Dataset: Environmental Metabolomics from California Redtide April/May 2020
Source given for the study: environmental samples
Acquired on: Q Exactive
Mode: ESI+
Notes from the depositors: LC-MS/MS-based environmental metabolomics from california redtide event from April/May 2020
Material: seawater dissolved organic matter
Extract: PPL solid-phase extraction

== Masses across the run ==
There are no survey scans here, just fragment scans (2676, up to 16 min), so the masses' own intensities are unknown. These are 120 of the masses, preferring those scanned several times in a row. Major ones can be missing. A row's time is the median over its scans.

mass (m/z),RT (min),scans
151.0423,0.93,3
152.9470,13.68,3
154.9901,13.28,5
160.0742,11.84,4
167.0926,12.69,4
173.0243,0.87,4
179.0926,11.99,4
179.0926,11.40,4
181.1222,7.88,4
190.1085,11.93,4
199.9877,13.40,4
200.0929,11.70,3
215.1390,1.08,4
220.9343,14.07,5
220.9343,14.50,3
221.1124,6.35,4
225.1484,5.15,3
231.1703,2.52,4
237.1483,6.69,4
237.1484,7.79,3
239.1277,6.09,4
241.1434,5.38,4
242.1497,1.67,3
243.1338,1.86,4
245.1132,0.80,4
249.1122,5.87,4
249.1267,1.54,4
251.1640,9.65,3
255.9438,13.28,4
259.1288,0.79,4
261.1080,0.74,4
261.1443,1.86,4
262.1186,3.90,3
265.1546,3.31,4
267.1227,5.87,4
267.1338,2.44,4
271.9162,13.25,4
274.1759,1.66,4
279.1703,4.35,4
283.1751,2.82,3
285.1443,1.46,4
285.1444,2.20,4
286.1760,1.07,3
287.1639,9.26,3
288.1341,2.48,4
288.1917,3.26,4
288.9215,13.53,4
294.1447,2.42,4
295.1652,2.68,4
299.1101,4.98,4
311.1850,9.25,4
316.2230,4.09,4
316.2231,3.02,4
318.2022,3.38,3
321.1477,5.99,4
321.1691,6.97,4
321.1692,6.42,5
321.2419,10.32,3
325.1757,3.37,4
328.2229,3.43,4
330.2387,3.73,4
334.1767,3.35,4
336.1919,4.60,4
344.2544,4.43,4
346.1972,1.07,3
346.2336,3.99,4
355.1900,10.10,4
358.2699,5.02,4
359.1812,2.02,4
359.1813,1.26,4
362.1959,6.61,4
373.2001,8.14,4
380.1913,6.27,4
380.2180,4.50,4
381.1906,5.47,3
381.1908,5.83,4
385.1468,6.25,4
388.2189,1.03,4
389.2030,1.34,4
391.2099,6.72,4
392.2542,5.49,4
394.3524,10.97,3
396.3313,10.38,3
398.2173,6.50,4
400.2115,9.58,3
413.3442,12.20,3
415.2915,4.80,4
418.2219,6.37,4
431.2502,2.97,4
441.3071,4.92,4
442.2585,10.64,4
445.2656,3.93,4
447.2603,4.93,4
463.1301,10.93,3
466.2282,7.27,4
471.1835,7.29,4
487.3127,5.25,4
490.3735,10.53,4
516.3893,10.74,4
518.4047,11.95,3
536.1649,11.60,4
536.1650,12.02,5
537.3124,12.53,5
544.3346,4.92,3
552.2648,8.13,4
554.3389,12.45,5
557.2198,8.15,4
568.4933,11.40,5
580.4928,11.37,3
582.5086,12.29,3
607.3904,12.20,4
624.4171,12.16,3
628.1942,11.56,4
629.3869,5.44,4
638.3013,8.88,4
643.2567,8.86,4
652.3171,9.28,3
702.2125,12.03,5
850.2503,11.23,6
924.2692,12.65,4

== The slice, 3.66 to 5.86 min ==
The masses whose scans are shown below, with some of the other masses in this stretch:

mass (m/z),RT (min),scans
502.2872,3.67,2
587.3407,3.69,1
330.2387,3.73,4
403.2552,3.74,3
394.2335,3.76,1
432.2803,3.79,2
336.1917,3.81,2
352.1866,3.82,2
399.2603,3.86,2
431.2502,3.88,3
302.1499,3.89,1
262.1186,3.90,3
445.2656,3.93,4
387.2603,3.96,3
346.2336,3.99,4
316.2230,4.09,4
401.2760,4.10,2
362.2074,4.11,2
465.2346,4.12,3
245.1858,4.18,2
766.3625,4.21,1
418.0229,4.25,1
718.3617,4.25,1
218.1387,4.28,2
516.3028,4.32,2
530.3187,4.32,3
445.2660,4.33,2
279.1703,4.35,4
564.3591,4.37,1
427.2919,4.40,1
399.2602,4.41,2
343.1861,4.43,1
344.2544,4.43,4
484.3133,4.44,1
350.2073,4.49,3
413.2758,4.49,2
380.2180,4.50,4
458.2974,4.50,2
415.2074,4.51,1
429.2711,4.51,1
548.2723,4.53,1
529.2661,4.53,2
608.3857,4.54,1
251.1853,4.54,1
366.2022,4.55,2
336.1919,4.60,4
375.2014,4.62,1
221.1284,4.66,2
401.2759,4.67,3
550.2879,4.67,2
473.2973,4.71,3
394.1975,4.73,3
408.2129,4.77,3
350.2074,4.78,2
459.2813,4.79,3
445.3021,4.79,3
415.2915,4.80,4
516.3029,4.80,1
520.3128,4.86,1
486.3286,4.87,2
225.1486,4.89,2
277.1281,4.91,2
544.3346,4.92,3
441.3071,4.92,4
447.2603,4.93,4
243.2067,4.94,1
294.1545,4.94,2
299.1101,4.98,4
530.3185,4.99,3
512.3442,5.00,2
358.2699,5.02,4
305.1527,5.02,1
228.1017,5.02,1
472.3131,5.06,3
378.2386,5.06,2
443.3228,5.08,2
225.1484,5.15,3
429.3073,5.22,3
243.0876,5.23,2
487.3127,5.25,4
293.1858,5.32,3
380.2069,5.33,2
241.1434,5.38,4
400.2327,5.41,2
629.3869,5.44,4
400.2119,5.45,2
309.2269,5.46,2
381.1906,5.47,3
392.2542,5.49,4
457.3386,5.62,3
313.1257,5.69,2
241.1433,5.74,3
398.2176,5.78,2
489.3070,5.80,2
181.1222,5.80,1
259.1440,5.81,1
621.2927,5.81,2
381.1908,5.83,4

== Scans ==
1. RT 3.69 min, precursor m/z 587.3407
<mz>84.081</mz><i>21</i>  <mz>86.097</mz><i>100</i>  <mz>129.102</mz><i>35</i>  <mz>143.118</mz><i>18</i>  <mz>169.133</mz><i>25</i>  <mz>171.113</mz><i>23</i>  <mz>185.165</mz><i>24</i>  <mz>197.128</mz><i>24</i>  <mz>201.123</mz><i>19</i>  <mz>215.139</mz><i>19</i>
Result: Ion formula probably C26H47N6O9+. Confidence 0.54.
Assigned peaks: 84.081 C5H10N+ | 86.097 C5H12N+ | 129.102 C6H13N2O+ | 143.118 C7H15N2O+ | 169.133 C9H17N2O+ | 171.113 C8H15N2O2+ | 185.165 C10H21N2O+ | 197.128 C10H17N2O2+ | 201.123 C9H17N2O3+ | 215.139 C10H19N2O3+

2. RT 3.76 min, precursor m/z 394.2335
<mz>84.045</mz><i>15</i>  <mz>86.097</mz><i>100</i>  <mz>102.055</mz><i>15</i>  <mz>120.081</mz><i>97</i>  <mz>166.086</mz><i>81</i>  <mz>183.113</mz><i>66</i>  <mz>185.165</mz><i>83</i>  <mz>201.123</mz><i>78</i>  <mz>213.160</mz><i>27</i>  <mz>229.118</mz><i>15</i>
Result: Tentatively Val-Leu-Tyr, CC(C)CC(NC(=O)C(N)C(C)C)C(=O)NC(Cc1ccc(O)cc1)C(=O)O or a related isomer (C20H31N3O5, [M+H]+). Confidence 0.51.
Assigned peaks: 84.045 C4H6NO+ | 86.097 C5H12N+ | 102.055 C4H8NO2+ | 120.081 C8H10N+ | 166.086 C9H12NO2+ | 183.113 C9H15N2O2+ | 185.165 C10H21N2O+ | 201.123 C9H17N2O3+ | 213.160 C11H21N2O2+ | 229.118 C10H17N2O4+

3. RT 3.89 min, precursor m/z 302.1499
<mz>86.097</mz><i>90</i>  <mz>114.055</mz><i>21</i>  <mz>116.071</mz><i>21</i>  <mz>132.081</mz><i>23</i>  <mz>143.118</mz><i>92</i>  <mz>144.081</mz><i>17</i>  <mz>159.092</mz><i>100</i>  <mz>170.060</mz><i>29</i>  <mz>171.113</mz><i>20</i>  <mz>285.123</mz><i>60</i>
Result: Likely trp-pro, NC(Cc1c[nH]c2ccccc12)C(=O)N1CCCC1C(=O)O or a close isomer (C16H19N3O3, [M+H]+). Confidence 0.79.
Assigned peaks: 86.097 C5H12N+ | 114.055 C5H8NO2+ | 116.071 C5H10NO2+ | 132.081 C9H10N+ | 143.118 C7H15N2O+ | 144.081 C10H10N+ | 159.092 C10H11N2+ | 170.060 C11H8NO+ | 171.113 C8H15N2O2+ | 285.123 C16H17N2O3+ (loss of NH3)

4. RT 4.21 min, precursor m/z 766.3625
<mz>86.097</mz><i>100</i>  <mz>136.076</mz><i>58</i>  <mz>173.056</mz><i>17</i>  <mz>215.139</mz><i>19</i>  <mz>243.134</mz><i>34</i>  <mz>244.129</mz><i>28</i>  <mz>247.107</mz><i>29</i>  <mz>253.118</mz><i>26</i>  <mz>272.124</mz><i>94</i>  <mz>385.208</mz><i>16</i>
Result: Small ions: 173.056 C6H9N2O4+, 136.076 C8H10NO+, 86.097 C5H12N+. Often a marker: 136.076 (tyrosine immonium), 86.097 (leucine or isoleucine immonium); isomers are possible. No confident formula. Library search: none.

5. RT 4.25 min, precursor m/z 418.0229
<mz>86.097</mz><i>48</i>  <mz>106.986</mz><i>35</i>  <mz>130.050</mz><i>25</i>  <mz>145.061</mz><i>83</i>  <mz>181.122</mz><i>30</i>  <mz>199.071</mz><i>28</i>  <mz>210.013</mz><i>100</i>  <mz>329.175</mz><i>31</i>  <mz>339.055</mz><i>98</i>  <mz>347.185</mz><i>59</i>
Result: Small ions: 145.061 C5H9N2O3+, 130.050 C5H8NO3+, 86.097 C5H12N+. Often a marker: 86.097 (leucine or isoleucine immonium); isomers are possible. No confident formula. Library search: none.

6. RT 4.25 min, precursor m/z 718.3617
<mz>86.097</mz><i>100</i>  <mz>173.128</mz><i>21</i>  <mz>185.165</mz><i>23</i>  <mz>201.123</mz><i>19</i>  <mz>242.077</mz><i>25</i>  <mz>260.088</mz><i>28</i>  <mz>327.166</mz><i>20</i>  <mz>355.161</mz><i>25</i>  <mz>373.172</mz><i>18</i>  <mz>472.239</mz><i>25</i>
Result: Small ions: 173.128 C8H17N2O2+, 86.097 C5H12N+. Often a marker: 86.097 (leucine or isoleucine immonium); isomers are possible. No confident formula. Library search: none.

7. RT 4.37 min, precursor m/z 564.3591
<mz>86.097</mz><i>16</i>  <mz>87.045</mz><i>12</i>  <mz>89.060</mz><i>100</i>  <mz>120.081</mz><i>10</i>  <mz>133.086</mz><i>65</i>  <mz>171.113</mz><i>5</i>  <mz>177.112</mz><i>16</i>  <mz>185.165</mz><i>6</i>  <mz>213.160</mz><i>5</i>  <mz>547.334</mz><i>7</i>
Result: The ion is C24H54NO13+. Confidence 1.00. Likely class: Organooxygen compounds.
Assigned peaks: 87.045 C4H7O2+ | 89.060 C4H9O2+ | 133.086 C6H13O3+ | 177.112 C8H17O4+ | 547.334 C24H51O13+ (loss of NH3)

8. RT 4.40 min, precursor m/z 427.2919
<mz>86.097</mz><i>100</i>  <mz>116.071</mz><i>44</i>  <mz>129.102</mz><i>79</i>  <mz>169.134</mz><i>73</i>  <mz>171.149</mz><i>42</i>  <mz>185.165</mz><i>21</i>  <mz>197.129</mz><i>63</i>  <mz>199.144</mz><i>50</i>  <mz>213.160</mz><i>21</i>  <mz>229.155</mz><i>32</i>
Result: Likely formula C21H38N4O5 ([M+H]+, ion C21H39N4O5+). Confidence 0.97.
Assigned peaks: 86.097 C5H12N+ | 116.071 C5H10NO2+ | 129.102 C6H13N2O+ | 169.134 C9H17N2O+ | 171.149 C9H19N2O+ | 185.165 C10H21N2O+ | 197.129 C10H17N2O2+ | 199.144 C10H19N2O2+ | 213.160 C11H21N2O2+ | 229.155 C11H21N2O3+

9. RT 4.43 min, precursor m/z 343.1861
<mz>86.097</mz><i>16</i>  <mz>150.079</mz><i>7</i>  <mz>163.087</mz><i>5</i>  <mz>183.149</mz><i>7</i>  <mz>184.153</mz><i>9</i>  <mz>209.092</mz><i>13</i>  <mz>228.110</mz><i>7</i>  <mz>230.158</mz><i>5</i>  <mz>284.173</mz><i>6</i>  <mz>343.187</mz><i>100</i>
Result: The ion is C16H27N2O6+. This ion alone may not settle the call. Confidence 0.94.
Assigned peaks: 86.097 C5H12N+ | 150.079 C8H10N2O+• | 163.087 C9H11N2O+ | 183.149 C10H19N2O+ | 209.092 C10H13N2O3+ | 228.110 C10H16N2O4+• | 284.173 C14H24N2O4+• | 343.187 C16H27N2O6+ (precursor)

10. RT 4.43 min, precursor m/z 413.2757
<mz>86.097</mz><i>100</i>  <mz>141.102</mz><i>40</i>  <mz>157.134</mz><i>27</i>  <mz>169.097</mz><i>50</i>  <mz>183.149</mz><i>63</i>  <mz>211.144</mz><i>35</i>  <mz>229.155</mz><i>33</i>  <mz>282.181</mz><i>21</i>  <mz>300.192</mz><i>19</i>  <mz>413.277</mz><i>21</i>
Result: Likely formula C20H36N4O5 ([M+H]+, ion C20H37N4O5+). Confidence 0.99. Likely class: Polypeptides.
Assigned peaks: 86.097 C5H12N+ | 141.102 C7H13N2O+ | 157.134 C8H17N2O+ | 169.097 C8H13N2O2+ | 183.149 C10H19N2O+ | 211.144 C11H19N2O2+ | 229.155 C11H21N2O3+ | 282.181 C14H24N3O3+ | 300.192 C14H26N3O4+ | 413.277 C20H37N4O5+ (precursor)

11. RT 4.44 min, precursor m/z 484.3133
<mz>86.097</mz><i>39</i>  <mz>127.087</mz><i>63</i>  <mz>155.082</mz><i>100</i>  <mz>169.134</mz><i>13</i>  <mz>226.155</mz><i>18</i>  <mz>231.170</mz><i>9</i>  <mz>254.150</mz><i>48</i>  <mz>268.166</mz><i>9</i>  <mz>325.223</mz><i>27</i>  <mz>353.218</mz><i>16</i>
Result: Likely formula C23H41N5O6 ([M+H]+, ion C23H42N5O6+). Confidence 0.98.
Candidates for C23H41N5O6 [M+H]+, with the chance of each: CCC(C)C(NC(=O)C(NC(=O)C(NC(=O)C1CCCN1C(=O)CN)C(C)C)C(C)C)C(=O)O (in silico): 0.07 | CC(C)CC(NC(=O)C(NC(=O)C(NC(=O)C1CCCN1C(=O)CN)C(C)C)C(C)C)C(=O)O (in silico): 0.05 | not listed: 0.88
Assigned peaks: 86.097 C5H12N+ | 127.087 C6H11N2O+ | 155.082 C7H11N2O2+ | 169.134 C9H17N2O+ | 226.155 C11H20N3O2+ | 231.170 C11H23N2O3+ | 254.150 C12H20N3O3+ | 268.166 C13H22N3O3+ | 325.223 C16H29N4O3+ | 353.218 C17H29N4O4+

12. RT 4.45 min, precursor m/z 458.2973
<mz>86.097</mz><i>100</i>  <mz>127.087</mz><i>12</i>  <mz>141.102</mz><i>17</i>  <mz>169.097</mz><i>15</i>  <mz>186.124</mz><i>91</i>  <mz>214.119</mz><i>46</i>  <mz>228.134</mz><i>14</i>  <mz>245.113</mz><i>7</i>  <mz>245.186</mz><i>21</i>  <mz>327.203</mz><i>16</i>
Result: Likely formula C21H39N5O6 ([M+H]+, ion C21H40N5O6+). Confidence 0.97.
Assigned peaks: 86.097 C5H12N+ | 127.087 C6H11N2O+ | 141.102 C7H13N2O+ | 169.097 C8H13N2O2+ | 186.124 C8H16N3O2+ | 214.119 C9H16N3O3+ | 228.134 C10H18N3O3+ | 245.113 C10H17N2O5+ | 245.186 C12H25N2O3+ | 327.203 C15H27N4O4+

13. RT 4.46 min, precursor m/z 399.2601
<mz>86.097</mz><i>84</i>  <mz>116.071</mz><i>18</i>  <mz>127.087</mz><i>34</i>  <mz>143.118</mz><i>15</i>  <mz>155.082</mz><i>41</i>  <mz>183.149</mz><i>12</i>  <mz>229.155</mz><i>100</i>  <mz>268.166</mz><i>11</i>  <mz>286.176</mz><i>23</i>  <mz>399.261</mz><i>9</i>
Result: Likely formula C19H34N4O5 ([M+H]+, ion C19H35N4O5+). Confidence 0.98. Likely class: Polypeptides.
Assigned peaks: 86.097 C5H12N+ | 116.071 C5H10NO2+ | 127.087 C6H11N2O+ | 143.118 C7H15N2O+ | 155.082 C7H11N2O2+ | 183.149 C10H19N2O+ | 229.155 C11H21N2O3+ | 268.166 C13H22N3O3+ | 286.176 C13H24N3O4+ | 399.261 C19H35N4O5+ (precursor)

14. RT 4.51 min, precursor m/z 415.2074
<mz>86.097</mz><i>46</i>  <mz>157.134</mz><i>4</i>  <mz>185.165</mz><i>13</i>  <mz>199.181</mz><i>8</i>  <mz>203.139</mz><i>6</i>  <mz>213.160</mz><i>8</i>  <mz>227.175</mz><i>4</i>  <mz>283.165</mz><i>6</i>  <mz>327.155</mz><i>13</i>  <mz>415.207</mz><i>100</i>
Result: Neutral losses: C5H8O4 to 283.165. Ranked ion formulas (unconfirmed): C19H31N2O8+, score 0.65. Assuming C19H31N2O8+: fragment formulas: 327.155 C15H23N2O6+, 283.165 C14H23N2O4+, 227.175 C12H23N2O2+, 213.160 C11H21N2O2+, 203.139 C9H19N2O3+, 199.181 C11H23N2O+, 185.165 C10H21N2O+, 157.134 C8H17N2O+, 86.097 C5H12N+. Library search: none.

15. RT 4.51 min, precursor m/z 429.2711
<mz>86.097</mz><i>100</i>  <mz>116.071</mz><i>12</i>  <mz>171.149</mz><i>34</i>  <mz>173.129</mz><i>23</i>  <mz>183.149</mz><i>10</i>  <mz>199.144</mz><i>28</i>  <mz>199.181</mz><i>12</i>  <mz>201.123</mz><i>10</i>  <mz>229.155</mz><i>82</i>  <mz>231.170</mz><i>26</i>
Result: Likely formula C20H36N4O6 ([M+H]+, ion C20H37N4O6+). Confidence 0.99.
Assigned peaks: 86.097 C5H12N+ | 116.071 C5H10NO2+ | 171.149 C9H19N2O+ | 173.129 C8H17N2O2+ | 183.149 C10H19N2O+ | 199.144 C10H19N2O2+ | 199.181 C11H23N2O+ | 201.123 C9H17N2O3+ | 229.155 C11H21N2O3+ | 231.170 C11H23N2O3+

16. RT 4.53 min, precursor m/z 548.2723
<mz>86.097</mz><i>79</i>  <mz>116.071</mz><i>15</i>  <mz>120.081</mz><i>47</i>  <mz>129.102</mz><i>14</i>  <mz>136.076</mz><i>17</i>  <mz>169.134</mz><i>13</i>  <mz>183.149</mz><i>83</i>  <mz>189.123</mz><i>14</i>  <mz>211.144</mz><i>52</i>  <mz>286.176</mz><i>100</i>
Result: Likely formula C26H37N5O8 ([M+H]+, ion C26H38N5O8+). Confidence 0.82. Likely class: Polypeptides.
Assigned peaks: 86.097 C5H12N+ | 116.071 C5H10NO2+ | 120.081 C8H10N+ | 129.102 C6H13N2O+ | 136.076 C8H10NO+ | 169.134 C9H17N2O+ | 183.149 C10H19N2O+ | 189.123 C8H17N2O3+ | 211.144 C11H19N2O2+ | 286.176 C13H24N3O4+

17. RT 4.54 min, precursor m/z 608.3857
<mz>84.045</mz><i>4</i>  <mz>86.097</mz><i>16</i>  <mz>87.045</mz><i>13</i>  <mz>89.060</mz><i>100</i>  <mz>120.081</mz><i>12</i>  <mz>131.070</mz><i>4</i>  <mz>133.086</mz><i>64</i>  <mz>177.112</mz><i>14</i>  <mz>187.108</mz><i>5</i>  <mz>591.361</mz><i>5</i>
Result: Tentatively HO-PEG13-OH, OCCOCCOCCOCCOCCOCCOCCOCCOCCOCCOCCOCCOCCO (C26H54O14, [M+NH4]+). Confidence 0.52.
Candidates for C26H54O14 [M+NH4]+, with the chance of each: HO-PEG13-OH, OCCOCCOCCOCCOCCOCCOCCOCCOCCOCCOCCOCCOCCO: 0.52 | not listed: 0.48
Assigned peaks: 87.045 C4H7O2+ | 89.060 C4H9O2+ | 131.070 C6H11O3+ | 133.086 C6H13O3+ | 177.112 C8H17O4+ | 591.361 C26H55O14+ (loss of NH3)

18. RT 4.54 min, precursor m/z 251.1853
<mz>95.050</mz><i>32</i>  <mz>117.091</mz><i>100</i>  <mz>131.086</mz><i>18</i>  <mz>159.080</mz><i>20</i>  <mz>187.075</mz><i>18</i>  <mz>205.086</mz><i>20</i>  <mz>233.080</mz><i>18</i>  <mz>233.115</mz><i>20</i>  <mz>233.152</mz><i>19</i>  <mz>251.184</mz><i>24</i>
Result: Likely formula C12H26O5 ([M+H]+, ion C12H27O5+). Confidence 0.94. Likely class: Organooxygen compounds.
Assigned peaks: 95.050 C6H7O+ | 117.091 C6H13O2+ | 131.086 C10H11+ | 251.184 C12H27O5+ (precursor)

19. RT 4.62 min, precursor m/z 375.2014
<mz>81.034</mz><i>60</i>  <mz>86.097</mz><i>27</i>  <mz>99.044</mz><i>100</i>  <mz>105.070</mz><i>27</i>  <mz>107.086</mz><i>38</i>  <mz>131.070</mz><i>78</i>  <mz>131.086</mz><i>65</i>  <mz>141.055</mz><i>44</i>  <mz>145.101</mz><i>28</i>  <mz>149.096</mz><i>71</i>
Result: Level 4: C18H31O8+.
Assigned peaks: 81.034 C5H5O+ | 99.044 C5H7O2+ | 105.070 C8H9+ | 107.086 C8H11+ | 131.070 C6H11O3+ | 131.086 C10H11+ | 141.055 C7H9O3+ | 145.101 C11H13+ | 149.096 C10H13O+

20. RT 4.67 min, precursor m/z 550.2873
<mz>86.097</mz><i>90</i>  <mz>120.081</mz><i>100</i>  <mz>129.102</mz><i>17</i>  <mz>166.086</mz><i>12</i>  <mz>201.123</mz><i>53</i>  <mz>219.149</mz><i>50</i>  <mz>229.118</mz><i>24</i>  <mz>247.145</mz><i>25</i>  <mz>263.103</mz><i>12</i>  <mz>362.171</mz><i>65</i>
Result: Likely formula C26H39N5O8 ([M+H]+, ion C26H40N5O8+). Confidence 0.94. Likely class: Polypeptides.
Assigned peaks: 86.097 C5H12N+ | 120.081 C8H10N+ | 129.102 C6H13N2O+ | 166.086 C9H12NO2+ | 201.123 C9H17N2O3+ | 219.149 C13H19N2O+ | 229.118 C10H17N2O4+ | 247.145 C14H19N2O2+ | 263.103 C13H15N2O4+ | 362.171 C18H24N3O5+

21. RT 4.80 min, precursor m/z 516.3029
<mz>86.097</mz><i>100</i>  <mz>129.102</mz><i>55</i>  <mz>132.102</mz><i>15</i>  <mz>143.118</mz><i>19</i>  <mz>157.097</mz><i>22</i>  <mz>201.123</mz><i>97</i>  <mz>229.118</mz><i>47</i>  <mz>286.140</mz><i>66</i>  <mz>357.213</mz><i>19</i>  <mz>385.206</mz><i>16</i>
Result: Likely formula C23H41N5O8 ([M+H]+, ion C23H42N5O8+). Confidence 0.99.
Assigned peaks: 86.097 C5H12N+ | 129.102 C6H13N2O+ | 132.102 C6H14NO2+ | 143.118 C7H15N2O+ | 157.097 C7H13N2O2+ | 201.123 C9H17N2O3+ | 229.118 C10H17N2O4+ | 286.140 C12H20N3O5+ | 357.213 C16H29N4O5+

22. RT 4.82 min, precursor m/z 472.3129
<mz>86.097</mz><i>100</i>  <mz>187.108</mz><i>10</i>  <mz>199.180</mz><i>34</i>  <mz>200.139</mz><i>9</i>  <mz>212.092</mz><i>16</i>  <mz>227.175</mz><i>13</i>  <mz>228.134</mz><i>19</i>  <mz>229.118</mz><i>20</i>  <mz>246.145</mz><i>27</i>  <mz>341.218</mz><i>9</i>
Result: Likely formula C22H41N5O6 ([M+H]+, ion C22H42N5O6+). Confidence 0.95.
Assigned peaks: 86.097 C5H12N+ | 187.108 C8H15N2O3+ | 199.180 C11H23N2O+ | 200.139 C9H18N3O2+ | 212.092 C10H14NO4+ | 227.175 C12H23N2O2+ | 228.134 C10H18N3O3+ | 229.118 C10H17N2O4+ | 246.145 C10H20N3O4+ | 341.218 C16H29N4O4+

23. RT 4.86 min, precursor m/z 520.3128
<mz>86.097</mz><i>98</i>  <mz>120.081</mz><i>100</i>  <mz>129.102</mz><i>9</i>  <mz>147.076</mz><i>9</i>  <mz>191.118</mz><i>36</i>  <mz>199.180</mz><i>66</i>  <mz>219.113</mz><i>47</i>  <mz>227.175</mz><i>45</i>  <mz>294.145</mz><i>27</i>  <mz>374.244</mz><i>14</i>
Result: Likely formula C26H41N5O6 ([M+H]+, ion C26H42N5O6+). Confidence 1.00. Likely class: Polypeptides.
Assigned peaks: 86.097 C5H12N+ | 120.081 C8H10N+ | 129.102 C6H13N2O+ | 147.076 C5H11N2O3+ | 191.118 C11H15N2O+ | 199.180 C11H23N2O+ | 219.113 C12H15N2O2+ | 227.175 C12H23N2O2+ | 294.145 C14H20N3O4+ | 374.244 C21H32N3O3+

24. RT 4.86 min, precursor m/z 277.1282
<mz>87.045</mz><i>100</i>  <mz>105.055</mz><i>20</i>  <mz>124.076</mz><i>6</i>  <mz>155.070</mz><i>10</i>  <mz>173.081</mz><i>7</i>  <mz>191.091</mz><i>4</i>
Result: Tentatively 3R-[3R-(3R-Hydroxybutyryloxy)-butyryloxy)buteric acid, CC(O)CC(=O)OC(C)CC(=O)OC(C)CC(=O)O (C12H20O7, [M+H]+). Confidence 0.54.
Candidates for C12H20O7 [M+H]+, with the chance of each: 3R-[3R-(3R-Hydroxybutyryloxy)-butyryloxy)buteric acid, CC(O)CC(=O)OC(C)CC(=O)OC(C)CC(=O)O: 0.54 | not listed: 0.46
Assigned peaks: 87.045 C4H7O2+ | 105.055 C4H9O3+ | 155.070 C8H11O3+ | 173.081 C8H13O4+

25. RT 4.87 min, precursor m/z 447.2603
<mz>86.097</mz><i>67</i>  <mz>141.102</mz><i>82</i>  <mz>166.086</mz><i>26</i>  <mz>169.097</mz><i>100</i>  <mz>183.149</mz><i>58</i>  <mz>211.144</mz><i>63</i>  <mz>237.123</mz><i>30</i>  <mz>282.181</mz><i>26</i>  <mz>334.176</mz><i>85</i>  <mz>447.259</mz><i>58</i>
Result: Likely formula C23H34N4O5 ([M+H]+, ion C23H35N4O5+). Confidence 0.96.
Candidates for C23H34N4O5 [M+H]+, with the chance of each: CC(C)CC(N)C(=O)N1CCCC1C(=O)NC(C)C(=O)NC(Cc1ccccc1)C(=O)O (in silico): 0.06 | CCC(C)C(N)C(=O)N1CCCC1C(=O)NC(C)C(=O)NC(Cc1ccccc1)C(=O)O (in silico): 0.04 | not listed: 0.90
Assigned peaks: 86.097 C5H12N+ | 141.102 C7H13N2O+ | 166.086 C9H12NO2+ | 169.097 C8H13N2O2+ | 183.149 C10H19N2O+ | 211.144 C11H19N2O2+ | 237.123 C12H17N2O3+ | 282.181 C14H24N3O3+ | 334.176 C17H24N3O4+ | 447.259 C23H35N4O5+ (precursor)

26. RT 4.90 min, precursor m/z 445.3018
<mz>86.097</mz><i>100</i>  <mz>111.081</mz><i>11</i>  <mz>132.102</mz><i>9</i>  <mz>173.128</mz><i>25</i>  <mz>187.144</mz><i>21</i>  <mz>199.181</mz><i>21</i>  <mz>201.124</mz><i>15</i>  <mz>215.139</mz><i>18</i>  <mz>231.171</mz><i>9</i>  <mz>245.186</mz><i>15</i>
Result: Likely formula C21H40N4O6 ([M+H]+, ion C21H41N4O6+). Confidence 0.95.
Assigned peaks: 86.097 C5H12N+ | 111.081 C7H11O+ | 132.102 C6H14NO2+ | 173.128 C8H17N2O2+ | 187.144 C9H19N2O2+ | 199.181 C11H23N2O+ | 201.124 C9H17N2O3+ | 215.139 C10H19N2O3+ | 231.171 C11H23N2O3+ | 245.186 C12H25N2O3+

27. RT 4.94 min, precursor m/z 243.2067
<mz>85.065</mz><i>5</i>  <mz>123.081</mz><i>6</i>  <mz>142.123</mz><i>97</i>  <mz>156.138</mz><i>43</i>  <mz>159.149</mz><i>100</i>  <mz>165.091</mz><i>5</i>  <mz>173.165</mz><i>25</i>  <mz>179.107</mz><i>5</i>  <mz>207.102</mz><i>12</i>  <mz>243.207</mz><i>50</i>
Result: Likely formula C13H26N2O2 ([M+H]+, ion C13H27N2O2+). Confidence 0.99.
Candidates for C13H26N2O2 [M+H]+, with the chance of each: N-[4-(butanoylamino)butyl]-3-methylbutanamide, CCCC(=O)NCCCCNC(=O)CC(C)C: 0.28 | CCCCC(=O)NCCCCNC(=O)CCC (in silico): 0.03 | not listed: 0.69
Assigned peaks: 85.065 C5H9O+ | 123.081 C8H11O+ | 142.123 C8H16NO+ | 156.138 C9H18NO+ (loss of C4H9NO) | 159.149 C8H19N2O+ (loss of C5H8O) | 173.165 C9H21N2O+ (loss of C4H6O) | 243.207 C13H27N2O2+ (precursor)

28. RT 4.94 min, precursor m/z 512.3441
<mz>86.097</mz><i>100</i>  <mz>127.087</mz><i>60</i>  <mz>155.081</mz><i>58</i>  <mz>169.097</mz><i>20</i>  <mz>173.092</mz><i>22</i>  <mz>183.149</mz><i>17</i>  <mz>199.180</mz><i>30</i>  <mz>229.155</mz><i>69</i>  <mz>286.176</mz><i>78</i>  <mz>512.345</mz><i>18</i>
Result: Likely formula C25H45N5O6 ([M+H]+, ion C25H46N5O6+). Confidence 0.94. Likely class: Polypeptides.
Assigned peaks: 86.097 C5H12N+ | 127.087 C6H11N2O+ | 155.081 C7H11N2O2+ | 169.097 C8H13N2O2+ | 173.092 C7H13N2O3+ | 183.149 C10H19N2O+ | 199.180 C11H23N2O+ | 229.155 C11H21N2O3+ | 286.176 C13H24N3O4+ | 512.345 C25H46N5O6+ (precursor)

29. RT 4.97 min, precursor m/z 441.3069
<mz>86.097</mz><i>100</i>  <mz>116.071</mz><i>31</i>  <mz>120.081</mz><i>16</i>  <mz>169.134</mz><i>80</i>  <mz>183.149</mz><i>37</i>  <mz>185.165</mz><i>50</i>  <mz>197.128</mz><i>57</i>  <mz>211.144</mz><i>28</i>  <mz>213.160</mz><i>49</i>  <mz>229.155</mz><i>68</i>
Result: Likely formula C22H40N4O5 ([M+H]+, ion C22H41N4O5+). Confidence 0.97.
Assigned peaks: 86.097 C5H12N+ | 116.071 C5H10NO2+ | 120.081 C8H10N+ | 169.134 C9H17N2O+ | 183.149 C10H19N2O+ | 185.165 C10H21N2O+ | 197.128 C10H17N2O2+ | 211.144 C11H19N2O2+ | 213.160 C11H21N2O2+ | 229.155 C11H21N2O3+

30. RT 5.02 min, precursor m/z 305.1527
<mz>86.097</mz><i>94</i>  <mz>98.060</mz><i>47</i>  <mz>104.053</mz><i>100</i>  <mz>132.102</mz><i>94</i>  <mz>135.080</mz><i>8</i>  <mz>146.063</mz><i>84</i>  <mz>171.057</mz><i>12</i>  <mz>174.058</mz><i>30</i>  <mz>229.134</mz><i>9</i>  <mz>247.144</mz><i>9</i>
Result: Likely formula C13H24N2O4S ([M+H]+, ion C13H25N2O4S+). Confidence 0.92. Likely class: Carboxylic acids and derivatives.
Candidates for C13H24N2O4S [M+H]+, with the chance of each: N-acetyl-methionyl-leucine, CSCCC(NC(C)=O)C(=O)NC(CC(C)C)C(=O)O: 0.42 | N-acetyl-methionyl-isoleucine, CCC(C)C(NC(=O)C(CCSC)NC(C)=O)C(=O)O: 0.10 | not listed: 0.48
Assigned peaks: 86.097 C5H12N+ | 98.060 C5H8NO+ | 104.053 C4H10NS+ | 132.102 C6H14NO2+ | 135.080 C9H11O+ | 146.063 C6H12NOS+ | 174.058 C7H12NO2S+

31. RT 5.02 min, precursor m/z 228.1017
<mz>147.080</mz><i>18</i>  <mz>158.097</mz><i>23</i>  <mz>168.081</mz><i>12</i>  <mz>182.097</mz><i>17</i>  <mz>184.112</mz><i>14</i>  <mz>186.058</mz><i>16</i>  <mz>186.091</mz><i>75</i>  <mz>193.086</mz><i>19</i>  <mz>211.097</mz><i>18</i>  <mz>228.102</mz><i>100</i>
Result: The ion is C14H14NO2+. Confidence 0.99.
Assigned peaks: 147.080 C10H11O+ (loss of C4H3NO) | 158.097 C11H12N+ (loss of C3H2O2) | 168.081 C12H10N+ (loss of C2H4O2) | 182.097 C13H12N+ (loss of CH2O2) | 184.112 C13H14N+ (loss of CO2) | 186.091 C12H12NO+ (loss of C2H2O) | 228.102 C14H14NO2+ (precursor)

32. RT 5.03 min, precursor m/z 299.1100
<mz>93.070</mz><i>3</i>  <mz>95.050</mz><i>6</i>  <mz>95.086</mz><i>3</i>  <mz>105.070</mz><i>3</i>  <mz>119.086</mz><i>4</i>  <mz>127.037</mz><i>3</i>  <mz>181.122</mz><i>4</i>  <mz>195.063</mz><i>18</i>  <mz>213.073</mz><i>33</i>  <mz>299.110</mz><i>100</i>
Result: Appears at about the same time as scan 24, and together they fit one molecule, C12H20O7, as [M+H]+ there and [M+Na]+ here. So this ion is probably C12H20NaO7+.
Candidates for C12H20O7 [M+Na]+, with the chance of each: 3R-[3R-(3R-Hydroxybutyryloxy)-butyryloxy)buteric acid, CC(O)CC(=O)OC(C)CC(=O)OC(C)CC(=O)O: 0.49 | not listed: 0.51
Assigned peaks: 93.070 C7H9+ | 95.050 C6H7O+ | 95.086 C7H11+ | 105.070 C8H9+ | 119.086 C9H11+ | 127.037 C4H8NaO3+ | 181.122 C11H17O2+ | 195.063 C8H12NaO4+ | 213.073 C8H14NaO5+ (loss of C4H6O2) | 299.110 C12H20NaO7+ (precursor)

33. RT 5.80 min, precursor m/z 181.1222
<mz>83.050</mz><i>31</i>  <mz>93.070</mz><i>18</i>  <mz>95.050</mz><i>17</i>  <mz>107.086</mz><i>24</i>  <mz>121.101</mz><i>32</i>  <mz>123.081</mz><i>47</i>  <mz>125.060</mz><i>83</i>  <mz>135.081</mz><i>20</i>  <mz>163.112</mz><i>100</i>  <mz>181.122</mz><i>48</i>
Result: The ion is C11H17O2+. Confidence 1.00.
Assigned peaks: 83.050 C5H7O+ (loss of C6H10O) | 93.070 C7H9+ (loss of C4H8O2) | 95.050 C6H7O+ (loss of C5H10O) | 107.086 C8H11+ (loss of C3H6O2) | 121.101 C9H13+ (loss of C2H4O2) | 123.081 C8H11O+ (loss of C3H6O) | 125.060 C7H9O2+ (loss of C4H8) | 135.081 C9H11O+ (loss of C2H6O) | 163.112 C11H15O+ (loss of H2O) | 181.122 C11H17O2+ (precursor)

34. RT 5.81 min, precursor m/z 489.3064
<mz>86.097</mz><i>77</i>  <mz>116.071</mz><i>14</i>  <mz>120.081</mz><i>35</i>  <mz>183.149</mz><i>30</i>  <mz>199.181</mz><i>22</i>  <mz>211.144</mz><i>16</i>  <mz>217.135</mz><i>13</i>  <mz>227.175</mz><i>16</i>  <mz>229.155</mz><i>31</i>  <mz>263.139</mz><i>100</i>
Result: Ion formula probably C26H41N4O5+. The call may need more than this one scan. Confidence 0.54.
Assigned peaks: 86.097 C5H12N+ | 116.071 C5H10NO2+ | 120.081 C8H10N+ | 183.149 C10H19N2O+ | 199.181 C11H23N2O+ | 211.144 C11H19N2O2+ | 227.175 C12H23N2O2+ | 229.155 C11H21N2O3+ | 263.139 C14H19N2O3+

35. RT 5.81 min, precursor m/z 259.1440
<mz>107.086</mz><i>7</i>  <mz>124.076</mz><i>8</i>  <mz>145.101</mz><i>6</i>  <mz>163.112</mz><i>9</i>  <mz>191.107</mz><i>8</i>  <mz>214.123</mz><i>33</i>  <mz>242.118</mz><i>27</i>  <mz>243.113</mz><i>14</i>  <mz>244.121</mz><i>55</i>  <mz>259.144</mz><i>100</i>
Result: Likely formula C15H18N2O2 ([M+H]+, ion C15H19N2O2+). Confidence 0.91.
Assigned peaks: 107.086 C8H11+ | 124.076 C7H10NO+ | 145.101 C11H13+ | 163.112 C11H15O+ (loss of C4H4N2O) | 191.107 C12H15O2+ (loss of C3H4N2) | 214.123 C14H16NO+ (loss of CH3NO) | 242.118 C15H16NO2+ (loss of NH3) | 243.113 C14H15N2O2+ (loss of CH4) | 244.121 C14H16N2O2+• | 259.144 C15H19N2O2+ (precursor)

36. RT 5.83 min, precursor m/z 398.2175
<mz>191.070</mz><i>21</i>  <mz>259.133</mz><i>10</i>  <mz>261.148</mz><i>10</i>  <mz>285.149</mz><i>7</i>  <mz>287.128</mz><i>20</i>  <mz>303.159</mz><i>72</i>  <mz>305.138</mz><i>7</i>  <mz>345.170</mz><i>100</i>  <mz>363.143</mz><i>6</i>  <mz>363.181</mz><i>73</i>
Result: Likely formula C20H28O7 ([M+NH4]+, ion C20H32NO7+). Confidence 0.98.
Assigned peaks: 191.070 C11H11O3+ | 261.148 C16H21O3+ | 285.149 C18H21O3+ | 287.128 C17H19O4+ | 303.159 C18H23O4+ | 305.138 C17H21O5+ | 345.170 C20H25O5+ (loss of 2 H2O + NH3) | 363.181 C20H27O6+ (loss of H2O + NH3)

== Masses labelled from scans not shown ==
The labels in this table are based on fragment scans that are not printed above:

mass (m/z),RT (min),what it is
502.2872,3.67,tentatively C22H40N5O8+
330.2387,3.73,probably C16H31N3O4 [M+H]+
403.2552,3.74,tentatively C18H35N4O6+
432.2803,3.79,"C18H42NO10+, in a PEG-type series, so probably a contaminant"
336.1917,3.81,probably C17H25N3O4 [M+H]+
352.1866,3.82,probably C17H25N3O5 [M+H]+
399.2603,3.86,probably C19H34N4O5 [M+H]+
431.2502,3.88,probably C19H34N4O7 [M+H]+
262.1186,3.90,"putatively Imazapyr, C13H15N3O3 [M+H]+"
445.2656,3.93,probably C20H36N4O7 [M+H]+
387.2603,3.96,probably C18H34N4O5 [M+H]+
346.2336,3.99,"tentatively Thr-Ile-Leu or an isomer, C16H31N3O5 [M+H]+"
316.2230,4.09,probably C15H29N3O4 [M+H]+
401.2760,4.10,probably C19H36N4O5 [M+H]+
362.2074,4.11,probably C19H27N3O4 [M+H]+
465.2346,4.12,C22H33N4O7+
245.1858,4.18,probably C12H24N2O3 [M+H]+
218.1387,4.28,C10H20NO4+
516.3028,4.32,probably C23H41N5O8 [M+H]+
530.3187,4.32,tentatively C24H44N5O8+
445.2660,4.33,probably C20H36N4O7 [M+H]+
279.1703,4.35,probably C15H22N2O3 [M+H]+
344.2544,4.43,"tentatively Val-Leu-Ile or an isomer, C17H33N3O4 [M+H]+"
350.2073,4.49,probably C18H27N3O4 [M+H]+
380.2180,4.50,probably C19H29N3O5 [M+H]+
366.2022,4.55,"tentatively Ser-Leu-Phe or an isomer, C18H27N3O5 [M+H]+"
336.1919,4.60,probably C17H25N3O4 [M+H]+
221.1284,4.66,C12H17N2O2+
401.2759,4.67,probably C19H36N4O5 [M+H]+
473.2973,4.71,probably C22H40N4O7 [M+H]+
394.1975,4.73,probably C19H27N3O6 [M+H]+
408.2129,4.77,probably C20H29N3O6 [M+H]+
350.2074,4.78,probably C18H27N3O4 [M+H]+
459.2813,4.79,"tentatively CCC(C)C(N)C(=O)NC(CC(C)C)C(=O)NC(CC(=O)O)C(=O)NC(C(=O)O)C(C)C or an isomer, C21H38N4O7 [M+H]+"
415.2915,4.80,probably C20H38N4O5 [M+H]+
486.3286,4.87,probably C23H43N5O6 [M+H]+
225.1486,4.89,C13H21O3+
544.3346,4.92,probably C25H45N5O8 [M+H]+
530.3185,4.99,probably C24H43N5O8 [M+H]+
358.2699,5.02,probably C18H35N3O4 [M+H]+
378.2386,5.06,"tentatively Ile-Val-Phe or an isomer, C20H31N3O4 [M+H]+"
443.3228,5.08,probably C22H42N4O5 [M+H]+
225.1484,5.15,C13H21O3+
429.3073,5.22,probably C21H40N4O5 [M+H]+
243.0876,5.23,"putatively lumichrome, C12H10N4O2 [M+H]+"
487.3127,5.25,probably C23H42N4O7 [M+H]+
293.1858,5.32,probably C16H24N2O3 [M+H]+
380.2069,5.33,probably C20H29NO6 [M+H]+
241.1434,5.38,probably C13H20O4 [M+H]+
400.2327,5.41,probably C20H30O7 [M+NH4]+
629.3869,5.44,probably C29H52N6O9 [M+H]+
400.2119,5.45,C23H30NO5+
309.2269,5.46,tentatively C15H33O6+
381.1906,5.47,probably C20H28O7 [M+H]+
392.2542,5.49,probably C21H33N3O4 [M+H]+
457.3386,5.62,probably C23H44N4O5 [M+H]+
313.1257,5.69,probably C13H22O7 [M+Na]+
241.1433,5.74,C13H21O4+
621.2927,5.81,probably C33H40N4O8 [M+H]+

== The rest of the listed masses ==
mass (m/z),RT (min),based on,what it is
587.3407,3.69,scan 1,tentatively C26H47N6O9+
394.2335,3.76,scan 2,"tentatively Val-Leu-Tyr or an isomer, C20H31N3O5 [M+H]+"
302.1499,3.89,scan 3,"likely trp-pro or an isomer, C16H19N3O3 [M+H]+"
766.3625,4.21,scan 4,not assigned
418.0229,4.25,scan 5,not assigned
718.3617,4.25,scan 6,not assigned
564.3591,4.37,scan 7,C24H54NO13+
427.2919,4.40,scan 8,probably C21H38N4O5 [M+H]+
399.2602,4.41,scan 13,probably C19H34N4O5 [M+H]+
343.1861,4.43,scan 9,probably C16H27N2O6+
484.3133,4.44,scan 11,probably C23H41N5O6 [M+H]+
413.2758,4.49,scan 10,probably C20H36N4O5 [M+H]+
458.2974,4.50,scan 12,probably C21H39N5O6 [M+H]+
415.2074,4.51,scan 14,not assigned
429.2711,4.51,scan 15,probably C20H36N4O6 [M+H]+
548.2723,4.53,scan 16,probably C26H37N5O8 [M+H]+
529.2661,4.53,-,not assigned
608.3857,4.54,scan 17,"tentatively HO-PEG13-OH, C26H54O14 [M+NH4]+, usually a lab contaminant"
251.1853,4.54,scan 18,probably C12H26O5 [M+H]+
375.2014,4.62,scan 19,C18H31O8+
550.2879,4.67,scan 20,probably C26H39N5O8 [M+H]+
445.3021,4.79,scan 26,probably C21H40N4O6 [M+H]+
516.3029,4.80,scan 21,probably C23H41N5O8 [M+H]+
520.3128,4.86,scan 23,probably C26H41N5O6 [M+H]+
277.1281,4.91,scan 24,"tentatively 3R-[3R-(3R-Hydroxybutyryloxy)-butyryloxy)buteric acid, C12H20O7 [M+H]+"
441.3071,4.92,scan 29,probably C22H40N4O5 [M+H]+
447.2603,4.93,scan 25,probably C23H34N4O5 [M+H]+
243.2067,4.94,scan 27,probably C13H26N2O2 [M+H]+
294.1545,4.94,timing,probably [M+NH4]+ of the molecule that gives 277.1281 (C12H20O7)
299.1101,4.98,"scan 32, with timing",probably [M+Na]+ of the molecule that gives 277.1281 (C12H20O7)
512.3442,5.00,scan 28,probably C25H45N5O6 [M+H]+
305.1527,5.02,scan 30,probably C13H24N2O4S [M+H]+
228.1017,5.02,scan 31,C14H14NO2+
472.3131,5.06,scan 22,probably C22H41N5O6 [M+H]+
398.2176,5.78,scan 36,probably C20H28O7 [M+NH4]+
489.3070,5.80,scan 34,tentatively C26H41N4O5+
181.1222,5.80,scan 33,C11H17O2+
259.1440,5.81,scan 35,probably C15H18N2O2 [M+H]+
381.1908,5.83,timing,probably [M+H]+ of the molecule that gives 398.2176 (C20H28O7)

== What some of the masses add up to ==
- At 4.91 min, 3 masses probably come from one molecule, tentatively 3R-[3R-(3R-Hydroxybutyryloxy)-butyryloxy)buteric acid (C12H20O7): 277.1281 [M+H]+, 299.1101 [M+Na]+ and 294.1545 [M+NH4]+.
- At 5.78 min, 2 masses probably come from one molecule, C20H28O7: 398.2176 [M+NH4]+ and 381.1908 [M+H]+.